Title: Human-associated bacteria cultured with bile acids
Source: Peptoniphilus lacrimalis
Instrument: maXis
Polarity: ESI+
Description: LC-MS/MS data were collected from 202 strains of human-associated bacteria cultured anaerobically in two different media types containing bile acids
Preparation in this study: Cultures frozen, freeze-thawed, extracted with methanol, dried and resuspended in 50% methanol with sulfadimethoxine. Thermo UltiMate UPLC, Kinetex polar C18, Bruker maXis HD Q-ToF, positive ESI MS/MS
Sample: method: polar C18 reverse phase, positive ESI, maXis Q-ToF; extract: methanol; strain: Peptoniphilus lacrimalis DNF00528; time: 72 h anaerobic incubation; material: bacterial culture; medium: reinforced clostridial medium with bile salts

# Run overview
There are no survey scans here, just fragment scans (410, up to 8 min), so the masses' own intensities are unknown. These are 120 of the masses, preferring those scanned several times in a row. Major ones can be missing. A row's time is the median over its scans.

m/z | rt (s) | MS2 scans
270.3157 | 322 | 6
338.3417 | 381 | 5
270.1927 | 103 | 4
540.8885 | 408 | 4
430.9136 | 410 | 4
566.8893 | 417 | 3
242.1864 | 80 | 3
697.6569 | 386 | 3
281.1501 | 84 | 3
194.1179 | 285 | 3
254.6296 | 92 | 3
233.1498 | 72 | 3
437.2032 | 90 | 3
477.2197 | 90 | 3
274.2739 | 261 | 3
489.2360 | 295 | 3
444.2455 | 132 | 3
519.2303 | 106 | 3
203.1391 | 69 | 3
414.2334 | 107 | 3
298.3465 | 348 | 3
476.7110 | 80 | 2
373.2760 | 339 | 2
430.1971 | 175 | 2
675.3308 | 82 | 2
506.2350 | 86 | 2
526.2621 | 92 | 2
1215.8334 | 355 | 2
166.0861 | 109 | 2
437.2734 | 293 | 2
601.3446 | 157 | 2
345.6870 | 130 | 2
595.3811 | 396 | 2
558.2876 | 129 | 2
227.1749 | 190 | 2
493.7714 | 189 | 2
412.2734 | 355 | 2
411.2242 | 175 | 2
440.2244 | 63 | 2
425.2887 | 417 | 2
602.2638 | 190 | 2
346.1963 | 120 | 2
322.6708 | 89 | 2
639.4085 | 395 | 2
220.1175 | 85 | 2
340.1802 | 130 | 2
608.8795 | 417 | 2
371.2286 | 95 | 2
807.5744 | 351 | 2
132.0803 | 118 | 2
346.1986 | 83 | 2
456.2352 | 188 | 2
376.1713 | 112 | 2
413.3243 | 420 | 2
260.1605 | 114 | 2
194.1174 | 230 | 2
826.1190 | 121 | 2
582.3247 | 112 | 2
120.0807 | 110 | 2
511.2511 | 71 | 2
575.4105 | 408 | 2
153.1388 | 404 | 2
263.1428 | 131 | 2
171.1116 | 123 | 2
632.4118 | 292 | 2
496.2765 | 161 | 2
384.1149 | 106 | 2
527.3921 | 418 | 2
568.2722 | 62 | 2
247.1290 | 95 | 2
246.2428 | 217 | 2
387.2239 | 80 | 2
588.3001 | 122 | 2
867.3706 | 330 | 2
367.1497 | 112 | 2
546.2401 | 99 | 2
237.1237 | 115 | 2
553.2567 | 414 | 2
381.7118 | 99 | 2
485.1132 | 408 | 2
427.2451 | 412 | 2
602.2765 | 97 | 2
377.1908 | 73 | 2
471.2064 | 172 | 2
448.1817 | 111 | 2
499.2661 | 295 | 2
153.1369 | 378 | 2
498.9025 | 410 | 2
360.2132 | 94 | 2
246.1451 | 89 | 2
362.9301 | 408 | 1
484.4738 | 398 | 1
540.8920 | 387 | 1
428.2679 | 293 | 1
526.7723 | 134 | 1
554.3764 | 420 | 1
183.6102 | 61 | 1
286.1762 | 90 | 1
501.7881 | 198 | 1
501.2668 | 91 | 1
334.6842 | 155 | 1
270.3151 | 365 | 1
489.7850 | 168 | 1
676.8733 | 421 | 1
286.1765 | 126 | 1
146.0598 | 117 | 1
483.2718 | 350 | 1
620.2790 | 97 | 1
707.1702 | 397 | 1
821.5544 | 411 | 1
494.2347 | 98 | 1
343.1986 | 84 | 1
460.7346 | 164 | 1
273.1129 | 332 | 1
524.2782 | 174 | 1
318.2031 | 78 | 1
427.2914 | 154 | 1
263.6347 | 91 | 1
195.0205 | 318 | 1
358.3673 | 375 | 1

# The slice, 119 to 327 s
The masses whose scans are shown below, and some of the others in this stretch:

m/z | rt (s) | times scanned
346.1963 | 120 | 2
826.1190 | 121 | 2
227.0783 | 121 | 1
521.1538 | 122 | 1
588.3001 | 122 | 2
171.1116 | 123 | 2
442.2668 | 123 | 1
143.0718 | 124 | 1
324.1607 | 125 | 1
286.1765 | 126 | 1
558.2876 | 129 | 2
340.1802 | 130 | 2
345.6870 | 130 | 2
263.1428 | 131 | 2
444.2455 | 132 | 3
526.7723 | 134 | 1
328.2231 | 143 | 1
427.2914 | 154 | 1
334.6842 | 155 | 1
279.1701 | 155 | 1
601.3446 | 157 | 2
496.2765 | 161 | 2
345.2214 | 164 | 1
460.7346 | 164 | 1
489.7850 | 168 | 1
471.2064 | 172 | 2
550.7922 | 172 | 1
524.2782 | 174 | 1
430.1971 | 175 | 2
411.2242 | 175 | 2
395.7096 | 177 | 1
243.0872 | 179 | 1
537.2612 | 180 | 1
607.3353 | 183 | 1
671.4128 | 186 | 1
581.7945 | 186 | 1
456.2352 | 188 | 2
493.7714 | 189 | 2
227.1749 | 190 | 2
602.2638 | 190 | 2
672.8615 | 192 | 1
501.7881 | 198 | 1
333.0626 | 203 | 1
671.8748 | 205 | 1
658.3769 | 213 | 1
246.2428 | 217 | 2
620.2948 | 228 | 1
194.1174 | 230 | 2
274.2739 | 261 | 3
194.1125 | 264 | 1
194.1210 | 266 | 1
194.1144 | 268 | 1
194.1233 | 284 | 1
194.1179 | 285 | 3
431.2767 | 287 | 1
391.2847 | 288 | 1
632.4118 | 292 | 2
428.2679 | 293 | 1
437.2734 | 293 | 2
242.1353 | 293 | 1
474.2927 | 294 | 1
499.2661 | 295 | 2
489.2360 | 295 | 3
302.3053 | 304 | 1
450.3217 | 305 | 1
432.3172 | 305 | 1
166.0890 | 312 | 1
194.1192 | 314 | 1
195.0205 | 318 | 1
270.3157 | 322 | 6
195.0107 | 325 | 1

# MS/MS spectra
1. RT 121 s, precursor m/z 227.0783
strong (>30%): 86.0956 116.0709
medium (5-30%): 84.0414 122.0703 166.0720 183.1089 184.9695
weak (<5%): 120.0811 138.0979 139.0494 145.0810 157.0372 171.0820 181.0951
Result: Ion formula probably C11H12N2NaO2+. Another ion of the same compound would help confirm this. (p = 0.68).
Peak formulas, by exact mass: 157.0372 = C7H6N2NaO+ (C4H6O lost); 139.0494 = C6H7N2O2+ (C5H5Na lost); 120.0811 = C8H10N+ (C3H2NNaO2 lost); 116.0709 = C5H10NO2+ (C6H2NNa lost); 84.0414 = C2H7NNaO+ (C9H5NO lost)

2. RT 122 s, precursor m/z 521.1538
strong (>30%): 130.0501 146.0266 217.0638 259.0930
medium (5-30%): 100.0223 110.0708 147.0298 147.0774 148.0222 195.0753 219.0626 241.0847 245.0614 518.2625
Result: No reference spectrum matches. Formula: undetermined. Small ions: 130.0501 C5H8NO3+, 110.0708 C5H8N3+.

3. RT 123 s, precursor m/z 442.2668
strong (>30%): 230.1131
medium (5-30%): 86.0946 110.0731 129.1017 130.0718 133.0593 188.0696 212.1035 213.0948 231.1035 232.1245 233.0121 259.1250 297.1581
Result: C20H36N5O6+; most likely C20H35N5O6 as [M+H]+. No structure assigned. This scan alone may not settle the call. (p = 0.91).
Possible structures for C20H35N5O6 [M+H]+ (probability): CC(C)CC(N)C(=O)NC(C(=O)N1CCCC1C(=O)NC(CC(N)=O)C(=O)O)C(C)C (in silico), p=8%; CCC(C)C(N)C(=O)NC(C(=O)N1CCCC1C(=O)NC(CC(N)=O)C(=O)O)C(C)C (in silico), p=5%; other, p=87%
Peak formulas, by exact mass: 297.1581 = C18H21N2O2+; 231.1035 = C17H13N+•; 230.1131 = C9H16N3O4+; 212.1035 = C9H14N3O3+; 188.0696 = C11H10NO2+; 129.1017 = C6H13N2O+

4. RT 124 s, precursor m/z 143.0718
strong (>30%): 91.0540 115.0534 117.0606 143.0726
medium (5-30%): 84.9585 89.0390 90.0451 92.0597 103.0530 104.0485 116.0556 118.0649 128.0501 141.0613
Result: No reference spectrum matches. Formula: undetermined. Mass differences fit 3 H2O to 89.0390. Small ions: 128.0501 C9H6N+, 115.0534 C9H7+, 104.0485 C7H6N+, 91.0540 C7H7+, 89.0390 C7H5+. Often a marker: 91.0540 (benzyl or tropylium); isomers are possible.

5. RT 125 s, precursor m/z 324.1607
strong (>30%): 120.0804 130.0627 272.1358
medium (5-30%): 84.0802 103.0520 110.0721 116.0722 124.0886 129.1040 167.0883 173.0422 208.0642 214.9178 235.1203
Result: Ion formula probably C20H22NO3+. This scan alone may not settle the call. Some main peaks are unassigned, so the spectrum may be mixed.

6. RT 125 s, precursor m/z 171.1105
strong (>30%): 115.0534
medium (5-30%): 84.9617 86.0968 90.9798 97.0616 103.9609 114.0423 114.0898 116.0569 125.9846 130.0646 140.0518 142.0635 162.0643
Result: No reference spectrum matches. Formula: undetermined. Small ions: 86.0968 C5H12N+.

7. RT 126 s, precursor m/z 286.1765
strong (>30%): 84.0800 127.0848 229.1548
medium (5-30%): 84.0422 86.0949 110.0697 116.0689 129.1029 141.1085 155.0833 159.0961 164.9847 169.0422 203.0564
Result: C13H24N3O4+; most likely C13H23N3O4 as [M+H]+. No structure assigned.

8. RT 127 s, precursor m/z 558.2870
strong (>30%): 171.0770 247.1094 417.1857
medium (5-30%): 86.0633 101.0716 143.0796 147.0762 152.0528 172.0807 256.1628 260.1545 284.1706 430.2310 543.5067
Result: C23H40N7O9+; most likely C23H39N7O9 as [M+H]+. No structure assigned. This scan alone may not settle the call. (p = 0.81).
Peak formulas, by exact mass: 417.1857 = C18H29N2O9+ (C5H11N5 lost); 256.1628 = C7H22N5O5+; 247.1094 = C16H13N3+•; 171.0770 = C7H11N2O3+; 147.0762 = C5H11N2O3+; 101.0716 = C4H9N2O+

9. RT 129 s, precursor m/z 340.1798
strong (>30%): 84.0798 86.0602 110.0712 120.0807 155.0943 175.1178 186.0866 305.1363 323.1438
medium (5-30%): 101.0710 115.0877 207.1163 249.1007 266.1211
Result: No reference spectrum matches. Formula: undetermined. Small ions: 120.0807 C8H10N+, 101.0710 C4H9N2O+, 86.0602 C4H8NO+, 84.0798 C5H10N+. Often a marker: 120.0807 (phenylalanine immonium), 84.0798 (lysine or pipecolate immonium); isomers are possible.

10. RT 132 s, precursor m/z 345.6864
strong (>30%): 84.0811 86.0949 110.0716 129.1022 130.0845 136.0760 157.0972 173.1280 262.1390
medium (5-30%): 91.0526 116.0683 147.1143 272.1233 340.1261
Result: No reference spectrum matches. Formula: undetermined. Small ions: 136.0760 C8H10NO+, 84.0811 C5H10N+. Often a marker: 136.0760 (tyrosine immonium), 84.0811 (lysine or pipecolate immonium); isomers are possible.

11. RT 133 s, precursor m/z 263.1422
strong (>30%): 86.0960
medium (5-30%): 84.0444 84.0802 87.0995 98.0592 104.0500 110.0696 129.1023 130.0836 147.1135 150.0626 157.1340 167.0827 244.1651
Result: C11H23N2O3S+; most likely C11H22N2O3S as [M+H]+. No structure assigned. (p = 0.96). Likely class: Carboxylic acids and derivatives.
Possible structures for C11H22N2O3S [M+H]+ (probability): Leu-met, CSCCC(NC(=O)C(N)CC(C)C)C(=O)O, p=17%; H-Ile-Met-OH, CCC(C)C(N)C(=O)NC(CCSC)C(=O)O, p=6%; other, p=77%
Peak formulas, by exact mass: 157.1340 = C8H17N2O+ (C3H6O2S lost); 147.1135 = C6H15N2O2+ (C5H8OS lost); 129.1023 = C6H13N2O+ (C5H10O2S lost); 104.0500 = C7H6N+; 98.0592 = C5H8NO+ (C6H15NO2S lost); 86.0960 = C5H12N+ (C6H11NO3S lost); 84.0802 = C5H10N+ (C6H13NO3S lost); 84.0444 = C4H6NO+ (C7H17NO2S lost)

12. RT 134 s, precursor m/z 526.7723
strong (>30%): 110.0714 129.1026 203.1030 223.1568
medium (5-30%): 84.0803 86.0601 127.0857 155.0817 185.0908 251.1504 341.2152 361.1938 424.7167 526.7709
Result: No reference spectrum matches. Formula: undetermined. Small ions: 129.1026 C6H13N2O+, 86.0601 C4H8NO+, 84.0803 C5H10N+. Often a marker: 84.0803 (lysine or pipecolate immonium); isomers are possible.

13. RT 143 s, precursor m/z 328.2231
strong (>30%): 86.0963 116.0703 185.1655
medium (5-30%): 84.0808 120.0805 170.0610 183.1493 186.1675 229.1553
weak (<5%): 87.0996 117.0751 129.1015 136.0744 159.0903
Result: C16H30N3O4+; most likely C16H29N3O4 as [M+H]+. No structure assigned. (p = 0.97).
Possible structures for C16H29N3O4 [M+H]+ (probability): Val-Leu-Pro, CC(C)CC(NC(=O)C(N)C(C)C)C(=O)N1CCCC1C(=O)O, p=4%; Leu-Val-Pro, CC(C)CC(N)C(=O)NC(C(=O)N1CCCC1C(=O)O)C(C)C, p=4%; Val-Ile-Pro, CCC(C)C(NC(=O)C(N)C(C)C)C(=O)N1CCCC1C(=O)O, p=3%; Ile-Val-Pro, CCC(C)C(N)C(=O)NC(C(=O)N1CCCC1C(=O)O)C(C)C, p=3%; other, p=86%
Peak formulas, by exact mass: 229.1553 = C11H21N2O3+ (C5H9NO lost); 185.1655 = C10H21N2O+ (C6H9NO3 lost); 183.1493 = C10H19N2O+ (C6H11NO3 lost); 170.0610 = C11H8NO+; 129.1015 = C6H13N2O+ (C10H17NO3 lost); 120.0805 = C8H10N+; 116.0703 = C5H10NO2+; 86.0963 = C5H12N+; 84.0808 = C5H10N+

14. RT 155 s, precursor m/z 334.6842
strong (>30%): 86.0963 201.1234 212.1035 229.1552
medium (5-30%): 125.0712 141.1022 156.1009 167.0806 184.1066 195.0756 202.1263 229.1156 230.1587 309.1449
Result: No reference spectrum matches. Formula: undetermined. Small ions: 125.0712 C6H9N2O+, 86.0963 C5H12N+. Often a marker: 86.0963 (leucine or isoleucine immonium); isomers are possible.

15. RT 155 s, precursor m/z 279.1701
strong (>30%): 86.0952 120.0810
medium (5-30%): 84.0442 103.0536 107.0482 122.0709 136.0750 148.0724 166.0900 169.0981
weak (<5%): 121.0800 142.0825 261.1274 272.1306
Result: C15H23N2O3+; most likely C15H22N2O3 as [M+H]+. No structure assigned. (p = 0.79). Likely class: Carboxylic acids and derivatives. This scan alone may not settle the call.
Possible structures for C15H22N2O3 [M+H]+ (probability): H-Leu-Phe-OH, CC(C)CC(N)C(=O)NC(Cc1ccccc1)C(=O)O, p=8%; H-Ile-Phe, CCC(C)C(N)C(=O)NC(Cc1ccccc1)C(=O)O, p=7%; other, p=85%
Peak formulas, by exact mass: 169.0981 = C8H13N2O2+ (C7H10O lost); 136.0750 = C8H10NO+ (C7H13NO2 lost); 120.0810 = C8H10N+ (C7H13NO3 lost); 107.0482 = C7H7O+ (C8H16N2O2 lost); 103.0536 = C8H7+ (C7H16N2O3 lost); 84.0442 = C4H6NO+ (C11H17NO2 lost)

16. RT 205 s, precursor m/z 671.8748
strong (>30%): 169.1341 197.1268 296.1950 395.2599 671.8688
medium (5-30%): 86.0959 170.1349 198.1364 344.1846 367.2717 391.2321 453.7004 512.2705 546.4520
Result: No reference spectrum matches. Formula: undetermined. Small ions: 169.1341 C9H17N2O+, 86.0959 C5H12N+.

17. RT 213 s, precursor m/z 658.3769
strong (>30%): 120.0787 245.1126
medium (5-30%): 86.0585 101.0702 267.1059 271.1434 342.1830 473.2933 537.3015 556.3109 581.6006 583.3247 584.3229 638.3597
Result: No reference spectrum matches. Formula: undetermined. Small ions: 101.0702 C4H9N2O+.

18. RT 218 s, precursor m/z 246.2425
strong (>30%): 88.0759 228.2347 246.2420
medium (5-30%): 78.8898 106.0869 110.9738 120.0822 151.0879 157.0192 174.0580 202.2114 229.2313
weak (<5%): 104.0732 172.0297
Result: Composition C14H32NO2+; not identified further.

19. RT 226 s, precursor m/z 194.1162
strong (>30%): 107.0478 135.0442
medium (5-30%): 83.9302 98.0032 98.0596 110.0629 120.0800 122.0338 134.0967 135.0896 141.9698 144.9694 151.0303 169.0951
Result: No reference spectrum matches. Formula: undetermined. Small ions: 134.0967 C9H12N+, 120.0800 C8H10N+.

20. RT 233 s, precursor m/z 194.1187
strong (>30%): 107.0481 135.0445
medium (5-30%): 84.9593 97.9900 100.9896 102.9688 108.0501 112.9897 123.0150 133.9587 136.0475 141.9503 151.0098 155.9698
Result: Ion formula probably C11H16NO2+. This scan alone may not settle the call.

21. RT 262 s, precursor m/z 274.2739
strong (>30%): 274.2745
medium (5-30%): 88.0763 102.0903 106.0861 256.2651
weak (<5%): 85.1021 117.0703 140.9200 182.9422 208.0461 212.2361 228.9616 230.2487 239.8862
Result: Tentatively Lauryldiethanolamine, CCCCCCCCCCCCN(CCO)CCO or a related isomer (C16H35NO2, [M+H]+). (p = 0.56).
Peak formulas, by exact mass: 274.2745 = precursor; 230.2487 = C14H32NO+ (C2H4O lost); 212.2361 = C14H30N+ (C2H6O2 lost); 106.0861 = C4H12NO2+ (C12H24 lost); 88.0763 = C4H10NO+ (C12H26O lost); 85.1021 = C6H13+ (C10H23NO2 lost)

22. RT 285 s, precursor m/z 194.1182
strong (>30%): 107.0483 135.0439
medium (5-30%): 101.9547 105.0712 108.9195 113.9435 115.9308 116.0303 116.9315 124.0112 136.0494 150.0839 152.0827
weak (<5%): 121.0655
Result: Composition C11H16NO2+; not identified further. This scan alone may not settle the call. (p = 0.98).
Possible structures (probability): (4-carboxyphenyl)methyl-trimethylazanium, C[N+](C)(C)Cc1ccc(C(=O)O)cc1 as [M]+, p=13%; 2-phenyl-2-(trimethylazaniumyl)acetate, C[N+](C)(C)C(C(=O)[O-])c1ccccc1 as [M+H]+, p=3%; C[N+](C)(C)CC(=O)c1ccc(O)cc1 as [M]+ (in silico), p=3%; other, p=81%
Peak formulas, by exact mass: 135.0439 = C8H7O2+ (C3H9N lost); 121.0655 = C8H9O+ (C3H7NO lost); 107.0483 = C7H7O+ (C4H9NO lost)

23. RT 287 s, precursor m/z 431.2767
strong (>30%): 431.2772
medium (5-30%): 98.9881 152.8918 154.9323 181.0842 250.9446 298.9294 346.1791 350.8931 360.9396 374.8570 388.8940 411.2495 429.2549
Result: Composition C24H40NaO5+; not identified further. This scan alone may not settle the call.

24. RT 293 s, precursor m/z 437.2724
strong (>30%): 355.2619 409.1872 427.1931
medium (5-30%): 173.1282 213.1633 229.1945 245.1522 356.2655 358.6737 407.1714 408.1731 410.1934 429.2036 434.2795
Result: Ion formula probably C25H41O4S+. This scan alone may not settle the call. Some main peaks are unassigned, so the spectrum may be mixed.

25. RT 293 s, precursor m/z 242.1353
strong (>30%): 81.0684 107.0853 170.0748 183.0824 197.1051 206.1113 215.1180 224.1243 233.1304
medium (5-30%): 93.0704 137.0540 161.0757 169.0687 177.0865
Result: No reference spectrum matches. Formula: undetermined. Mass differences fit H2O to 224.1243.

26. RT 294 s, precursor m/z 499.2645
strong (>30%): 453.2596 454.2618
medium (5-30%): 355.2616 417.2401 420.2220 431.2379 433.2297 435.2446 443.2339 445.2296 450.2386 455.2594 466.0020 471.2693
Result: Ion formula probably C27H40NaO7+. This scan alone may not settle the call. (p = 0.78).
Peak formulas, by exact mass: 471.2693 = C26H40NaO6+ (CO lost); 453.2596 = C26H38NaO5+ (CH2O2 lost); 431.2379 = C23H36NaO6+ (C4H4O lost)

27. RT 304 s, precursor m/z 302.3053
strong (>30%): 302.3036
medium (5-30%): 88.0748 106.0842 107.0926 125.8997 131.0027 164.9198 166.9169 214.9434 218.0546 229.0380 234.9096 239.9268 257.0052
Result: Ion formula probably C18H40NO2+.

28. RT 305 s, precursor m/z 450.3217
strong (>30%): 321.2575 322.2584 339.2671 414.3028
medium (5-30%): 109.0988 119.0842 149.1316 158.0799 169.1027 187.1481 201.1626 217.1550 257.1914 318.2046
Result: Composition C26H44NO5+; not identified further.

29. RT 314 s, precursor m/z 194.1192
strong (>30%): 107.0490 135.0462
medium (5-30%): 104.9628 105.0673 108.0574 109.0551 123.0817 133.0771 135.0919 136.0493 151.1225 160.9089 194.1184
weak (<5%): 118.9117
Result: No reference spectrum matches. Formula: undetermined. Mass differences fit C3H9N to 135.0462.

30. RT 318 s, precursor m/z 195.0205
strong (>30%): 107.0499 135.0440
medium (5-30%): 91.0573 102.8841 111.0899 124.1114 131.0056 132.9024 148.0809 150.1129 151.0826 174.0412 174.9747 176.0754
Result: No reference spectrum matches. Formula: undetermined. Small ions: 107.0499 C7H7O+.

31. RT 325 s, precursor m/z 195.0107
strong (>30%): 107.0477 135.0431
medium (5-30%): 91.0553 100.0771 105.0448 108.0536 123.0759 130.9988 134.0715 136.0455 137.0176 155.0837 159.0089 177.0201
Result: Ion formula probably C9H7O3S+. This scan alone may not settle the call. (p = 0.73).
Peak formulas, by exact mass: 135.0431 = C8H7O2+ (COS lost)

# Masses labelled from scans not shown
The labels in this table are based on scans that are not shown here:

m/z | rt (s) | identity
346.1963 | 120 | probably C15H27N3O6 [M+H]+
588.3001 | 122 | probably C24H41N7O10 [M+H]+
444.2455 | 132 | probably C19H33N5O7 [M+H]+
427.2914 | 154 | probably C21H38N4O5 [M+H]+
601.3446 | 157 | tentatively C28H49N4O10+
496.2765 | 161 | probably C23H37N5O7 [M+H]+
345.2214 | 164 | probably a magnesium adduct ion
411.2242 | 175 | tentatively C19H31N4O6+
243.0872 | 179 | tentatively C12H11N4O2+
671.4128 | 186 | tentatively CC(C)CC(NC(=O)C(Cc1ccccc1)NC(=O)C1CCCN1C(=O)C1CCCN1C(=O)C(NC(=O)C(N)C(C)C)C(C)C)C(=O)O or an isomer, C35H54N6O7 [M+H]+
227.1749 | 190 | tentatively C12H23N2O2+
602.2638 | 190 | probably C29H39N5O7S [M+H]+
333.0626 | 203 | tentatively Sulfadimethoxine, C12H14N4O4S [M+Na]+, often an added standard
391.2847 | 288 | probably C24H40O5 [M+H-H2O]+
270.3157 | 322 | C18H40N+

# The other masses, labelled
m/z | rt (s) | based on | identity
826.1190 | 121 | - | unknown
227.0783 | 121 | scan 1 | tentatively C11H12N2NaO2+
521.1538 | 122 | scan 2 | unknown
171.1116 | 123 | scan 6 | unknown
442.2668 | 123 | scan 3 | probably C20H35N5O6 [M+H]+
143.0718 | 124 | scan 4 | unknown
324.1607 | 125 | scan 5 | tentatively C20H22NO3+ (the spectrum may be mixed)
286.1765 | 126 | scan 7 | probably C13H23N3O4 [M+H]+
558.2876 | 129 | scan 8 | probably C23H39N7O9 [M+H]+
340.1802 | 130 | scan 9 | unknown
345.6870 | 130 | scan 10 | unknown
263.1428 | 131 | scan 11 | probably C11H22N2O3S [M+H]+
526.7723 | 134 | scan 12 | unknown
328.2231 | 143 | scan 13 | probably C16H29N3O4 [M+H]+
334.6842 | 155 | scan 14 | unknown
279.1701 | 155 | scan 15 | probably C15H22N2O3 [M+H]+
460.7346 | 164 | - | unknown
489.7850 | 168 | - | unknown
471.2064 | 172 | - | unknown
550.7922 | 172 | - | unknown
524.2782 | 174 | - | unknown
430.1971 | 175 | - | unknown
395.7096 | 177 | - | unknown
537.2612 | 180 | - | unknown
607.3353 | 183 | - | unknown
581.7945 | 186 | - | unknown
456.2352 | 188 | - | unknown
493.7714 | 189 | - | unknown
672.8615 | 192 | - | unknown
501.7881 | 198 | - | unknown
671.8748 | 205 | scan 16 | unknown
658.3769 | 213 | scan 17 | unknown
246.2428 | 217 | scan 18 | probably C14H32NO2+
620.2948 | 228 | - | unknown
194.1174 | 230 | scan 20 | tentatively C11H16NO2+
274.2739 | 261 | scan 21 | tentatively Lauryldiethanolamine or an isomer, C16H35NO2 [M+H]+, usually a lab contaminant
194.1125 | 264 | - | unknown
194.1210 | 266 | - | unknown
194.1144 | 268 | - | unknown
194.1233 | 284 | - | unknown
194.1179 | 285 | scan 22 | probably C11H16NO2+
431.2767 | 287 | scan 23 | probably C24H40NaO5+
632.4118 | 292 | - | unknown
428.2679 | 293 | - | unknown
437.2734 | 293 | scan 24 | tentatively C25H41O4S+ (the spectrum may be mixed)
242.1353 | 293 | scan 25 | unknown
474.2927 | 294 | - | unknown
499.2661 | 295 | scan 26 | tentatively C27H40NaO7+
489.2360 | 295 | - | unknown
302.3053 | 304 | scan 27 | tentatively C18H40NO2+
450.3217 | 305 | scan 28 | probably C26H44NO5+
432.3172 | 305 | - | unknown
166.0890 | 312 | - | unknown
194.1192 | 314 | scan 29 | unknown
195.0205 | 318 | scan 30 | unknown
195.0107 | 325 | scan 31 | tentatively C9H7O3S+